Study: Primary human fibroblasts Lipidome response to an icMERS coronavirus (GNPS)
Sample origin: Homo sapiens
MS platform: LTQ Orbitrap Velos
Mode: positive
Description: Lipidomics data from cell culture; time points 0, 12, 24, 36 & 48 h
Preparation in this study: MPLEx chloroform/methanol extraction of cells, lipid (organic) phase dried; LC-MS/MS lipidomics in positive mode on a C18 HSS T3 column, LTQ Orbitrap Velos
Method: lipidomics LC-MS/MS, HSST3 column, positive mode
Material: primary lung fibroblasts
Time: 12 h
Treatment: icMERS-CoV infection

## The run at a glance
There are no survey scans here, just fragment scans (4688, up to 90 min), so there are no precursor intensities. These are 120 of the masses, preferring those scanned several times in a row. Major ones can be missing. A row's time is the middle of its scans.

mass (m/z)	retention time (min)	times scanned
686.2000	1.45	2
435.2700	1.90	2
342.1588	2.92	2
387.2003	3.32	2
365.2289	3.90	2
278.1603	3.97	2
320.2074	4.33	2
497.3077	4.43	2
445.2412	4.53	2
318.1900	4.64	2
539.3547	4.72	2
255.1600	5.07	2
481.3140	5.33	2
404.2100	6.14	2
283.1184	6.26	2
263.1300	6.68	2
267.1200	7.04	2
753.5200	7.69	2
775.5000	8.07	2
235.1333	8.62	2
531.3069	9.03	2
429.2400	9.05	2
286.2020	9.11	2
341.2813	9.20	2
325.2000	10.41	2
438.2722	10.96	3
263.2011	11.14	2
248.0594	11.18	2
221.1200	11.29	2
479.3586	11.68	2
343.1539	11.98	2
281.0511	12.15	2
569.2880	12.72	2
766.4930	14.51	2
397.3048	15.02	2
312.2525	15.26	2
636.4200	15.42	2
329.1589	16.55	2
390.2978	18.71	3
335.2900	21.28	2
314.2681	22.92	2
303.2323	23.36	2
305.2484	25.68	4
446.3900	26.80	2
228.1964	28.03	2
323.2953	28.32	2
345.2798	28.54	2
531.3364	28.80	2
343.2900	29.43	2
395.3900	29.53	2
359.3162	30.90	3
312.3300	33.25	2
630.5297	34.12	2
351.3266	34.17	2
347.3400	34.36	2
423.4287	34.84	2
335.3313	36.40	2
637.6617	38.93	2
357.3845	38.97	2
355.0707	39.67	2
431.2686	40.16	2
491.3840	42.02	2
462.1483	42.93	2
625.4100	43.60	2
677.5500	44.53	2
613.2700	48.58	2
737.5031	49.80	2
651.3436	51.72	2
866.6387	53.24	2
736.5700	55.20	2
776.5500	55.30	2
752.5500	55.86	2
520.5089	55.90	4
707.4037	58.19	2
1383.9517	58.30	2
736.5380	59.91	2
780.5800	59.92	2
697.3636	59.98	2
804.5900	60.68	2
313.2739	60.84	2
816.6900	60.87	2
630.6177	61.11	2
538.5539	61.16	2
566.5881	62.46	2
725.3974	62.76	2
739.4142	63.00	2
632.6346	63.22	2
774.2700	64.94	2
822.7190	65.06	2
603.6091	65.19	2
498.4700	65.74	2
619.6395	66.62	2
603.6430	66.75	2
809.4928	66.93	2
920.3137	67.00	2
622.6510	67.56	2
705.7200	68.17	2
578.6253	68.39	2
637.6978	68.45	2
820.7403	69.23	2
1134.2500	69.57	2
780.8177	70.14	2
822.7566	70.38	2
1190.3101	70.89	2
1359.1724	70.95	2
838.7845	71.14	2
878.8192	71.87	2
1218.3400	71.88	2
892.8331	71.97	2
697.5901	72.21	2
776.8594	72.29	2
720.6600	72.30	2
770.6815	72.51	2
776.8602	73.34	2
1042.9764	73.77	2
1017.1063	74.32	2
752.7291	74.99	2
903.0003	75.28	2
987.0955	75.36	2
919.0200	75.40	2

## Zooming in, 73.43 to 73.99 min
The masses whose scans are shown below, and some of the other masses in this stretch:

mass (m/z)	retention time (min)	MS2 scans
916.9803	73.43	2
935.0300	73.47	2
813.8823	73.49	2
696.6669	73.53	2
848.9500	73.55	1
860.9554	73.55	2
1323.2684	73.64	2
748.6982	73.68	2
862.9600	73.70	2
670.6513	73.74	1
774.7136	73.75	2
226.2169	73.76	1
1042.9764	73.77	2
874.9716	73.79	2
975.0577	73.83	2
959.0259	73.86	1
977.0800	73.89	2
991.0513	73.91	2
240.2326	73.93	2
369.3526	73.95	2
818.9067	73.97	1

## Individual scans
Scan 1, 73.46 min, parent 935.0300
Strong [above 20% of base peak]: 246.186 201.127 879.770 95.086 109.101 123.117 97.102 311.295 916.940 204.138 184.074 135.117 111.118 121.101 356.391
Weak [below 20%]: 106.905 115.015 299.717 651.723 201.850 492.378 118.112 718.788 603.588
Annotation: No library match. No formula scored well. Small ions: 135.117 C10H15+, 123.117 C9H15+, 111.118 C8H15+, 109.101 C8H13+, 97.102 C7H13+, 95.086 C7H11+.

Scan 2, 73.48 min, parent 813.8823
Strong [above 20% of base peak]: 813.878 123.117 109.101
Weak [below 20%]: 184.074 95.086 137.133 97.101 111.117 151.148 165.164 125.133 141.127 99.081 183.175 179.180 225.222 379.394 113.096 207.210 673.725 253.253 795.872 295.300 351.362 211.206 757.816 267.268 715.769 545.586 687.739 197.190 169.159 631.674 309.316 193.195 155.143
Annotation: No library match. No formula scored well. Small ions: 151.148 C11H19+, 125.133 C9H17+, 123.117 C9H15+, 111.117 C8H15+, 109.101 C8H13+, 97.101 C7H13+, 95.086 C7H11+.

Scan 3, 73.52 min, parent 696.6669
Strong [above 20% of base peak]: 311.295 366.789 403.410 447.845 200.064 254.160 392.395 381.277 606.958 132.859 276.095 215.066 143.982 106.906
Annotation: Tentative composition C47H86NO2+. A better scan would help confirm this.

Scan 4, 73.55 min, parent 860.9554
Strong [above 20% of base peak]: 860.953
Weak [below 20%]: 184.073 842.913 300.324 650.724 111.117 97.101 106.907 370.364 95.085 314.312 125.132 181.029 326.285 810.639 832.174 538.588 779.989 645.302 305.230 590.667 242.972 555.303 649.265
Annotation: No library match. No formula scored well. Small ions: 125.132 C9H17+, 111.117 C8H15+, 97.101 C7H13+.

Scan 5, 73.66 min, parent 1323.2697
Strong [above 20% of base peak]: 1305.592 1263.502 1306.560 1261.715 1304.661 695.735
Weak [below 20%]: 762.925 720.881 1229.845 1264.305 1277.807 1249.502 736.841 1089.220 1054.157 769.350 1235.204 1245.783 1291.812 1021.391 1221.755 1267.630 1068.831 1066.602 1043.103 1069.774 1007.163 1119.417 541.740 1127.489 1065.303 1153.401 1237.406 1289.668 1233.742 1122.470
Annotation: Tentative composition C90H164NO4+. This ion alone may not settle the call. Some main peaks are unassigned, so the spectrum may be mixed.

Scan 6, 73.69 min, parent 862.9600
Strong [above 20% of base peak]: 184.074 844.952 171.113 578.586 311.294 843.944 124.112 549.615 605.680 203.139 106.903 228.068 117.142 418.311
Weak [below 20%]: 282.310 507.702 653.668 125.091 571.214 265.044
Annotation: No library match. No formula scored well. Losses from the precursor: H2O to 844.952. Small ions: 124.112 C8H14N+.

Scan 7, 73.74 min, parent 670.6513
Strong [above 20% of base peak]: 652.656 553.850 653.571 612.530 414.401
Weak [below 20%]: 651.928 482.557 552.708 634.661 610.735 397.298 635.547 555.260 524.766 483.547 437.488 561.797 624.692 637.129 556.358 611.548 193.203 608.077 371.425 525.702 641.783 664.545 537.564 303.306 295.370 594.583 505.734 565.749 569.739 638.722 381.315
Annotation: Tentative composition C45H84NO2+. A better scan would help confirm this.

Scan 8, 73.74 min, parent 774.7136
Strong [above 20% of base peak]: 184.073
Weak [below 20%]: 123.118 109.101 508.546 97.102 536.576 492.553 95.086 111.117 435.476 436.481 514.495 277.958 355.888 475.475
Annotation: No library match. No formula scored well. Small ions: 123.118 C9H15+, 97.102 C7H13+.

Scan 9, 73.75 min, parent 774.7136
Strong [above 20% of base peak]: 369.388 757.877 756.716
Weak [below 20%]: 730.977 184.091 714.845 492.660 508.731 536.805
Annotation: Tentative composition C53H92NO2+. A better scan would help confirm this.

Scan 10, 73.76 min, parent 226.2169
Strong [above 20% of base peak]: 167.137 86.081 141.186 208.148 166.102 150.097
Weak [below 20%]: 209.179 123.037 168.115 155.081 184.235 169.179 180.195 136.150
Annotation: Tentative composition C14H28NO+. A better scan would help confirm this. Some main peaks are unassigned, so the spectrum may be mixed.

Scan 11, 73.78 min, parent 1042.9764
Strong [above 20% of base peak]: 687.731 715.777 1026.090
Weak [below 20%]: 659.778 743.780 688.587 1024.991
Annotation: Tentative composition C67H128NO6+.
Annotated peaks:
  715.777: C50H99O+

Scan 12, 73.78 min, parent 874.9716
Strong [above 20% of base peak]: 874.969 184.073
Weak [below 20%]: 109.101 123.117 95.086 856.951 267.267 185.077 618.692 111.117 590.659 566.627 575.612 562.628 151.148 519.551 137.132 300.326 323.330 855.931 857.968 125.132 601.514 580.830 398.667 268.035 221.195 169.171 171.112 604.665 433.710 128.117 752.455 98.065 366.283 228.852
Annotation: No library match. No formula scored well. Small ions: 125.132 C9H17+, 111.117 C8H15+, 109.101 C8H13+, 95.086 C7H11+.

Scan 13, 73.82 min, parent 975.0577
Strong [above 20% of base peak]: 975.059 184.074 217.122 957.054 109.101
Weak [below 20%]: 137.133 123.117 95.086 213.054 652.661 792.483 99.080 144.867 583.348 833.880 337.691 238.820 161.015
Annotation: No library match. No formula scored well. Losses from the precursor: H2O to 957.054. Small ions: 137.133 C10H17+, 95.086 C7H11+.

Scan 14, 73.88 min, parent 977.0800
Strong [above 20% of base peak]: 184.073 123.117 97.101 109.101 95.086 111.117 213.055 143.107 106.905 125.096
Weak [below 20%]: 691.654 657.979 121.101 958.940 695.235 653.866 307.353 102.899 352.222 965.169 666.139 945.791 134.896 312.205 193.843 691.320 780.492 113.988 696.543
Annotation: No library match. No formula scored well. Small ions: 121.101 C9H13+, 111.117 C8H15+, 97.101 C7H13+.

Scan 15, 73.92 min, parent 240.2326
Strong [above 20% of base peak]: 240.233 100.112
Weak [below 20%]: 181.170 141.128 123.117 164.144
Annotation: Tentative composition C15H30NO+.
Annotated peaks:
  100.112: C6H14N+
  123.117: C9H15+
  141.128: C9H17O+ (C6H13N lost)
  240.233: precursor

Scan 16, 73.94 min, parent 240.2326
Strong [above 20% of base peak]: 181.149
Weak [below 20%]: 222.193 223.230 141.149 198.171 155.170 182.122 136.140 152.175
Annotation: Tentative composition C15H30NO+. A better scan would help confirm this. Some main peaks are unassigned, so the spectrum may be mixed.

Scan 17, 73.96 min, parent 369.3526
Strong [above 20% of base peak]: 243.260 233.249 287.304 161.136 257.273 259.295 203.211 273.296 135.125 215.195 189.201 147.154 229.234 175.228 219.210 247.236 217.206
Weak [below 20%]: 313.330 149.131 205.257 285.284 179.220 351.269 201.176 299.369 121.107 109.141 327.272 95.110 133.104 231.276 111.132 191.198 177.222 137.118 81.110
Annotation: The ion is C27H45+. A better scan would help confirm this. Some main peaks are unassigned, so the spectrum may be mixed.

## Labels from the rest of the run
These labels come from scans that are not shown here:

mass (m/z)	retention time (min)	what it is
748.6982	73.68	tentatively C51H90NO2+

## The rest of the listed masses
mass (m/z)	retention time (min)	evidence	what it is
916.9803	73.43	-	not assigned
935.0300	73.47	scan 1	not assigned
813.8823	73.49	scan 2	not assigned
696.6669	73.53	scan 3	tentatively C47H86NO2+
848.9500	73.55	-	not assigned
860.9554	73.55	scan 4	not assigned
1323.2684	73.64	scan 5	tentatively C90H164NO4+ (the spectrum may be mixed)
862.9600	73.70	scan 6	not assigned
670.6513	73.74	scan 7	tentatively C45H84NO2+
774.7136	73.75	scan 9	tentatively C53H92NO2+
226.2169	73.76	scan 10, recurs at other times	tentatively C14H28NO+ (the spectrum may be mixed) (perhaps background, or a peak's tail)
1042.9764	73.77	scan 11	tentatively C67H128NO6+
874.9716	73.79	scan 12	not assigned
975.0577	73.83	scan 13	not assigned
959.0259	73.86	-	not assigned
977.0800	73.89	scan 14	not assigned
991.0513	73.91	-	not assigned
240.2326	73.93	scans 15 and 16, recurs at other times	tentatively C15H30NO+ (perhaps background, or a peak's tail)
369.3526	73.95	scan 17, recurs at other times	probably C27H45+ (the spectrum may be mixed) (perhaps background, or a peak's tail)
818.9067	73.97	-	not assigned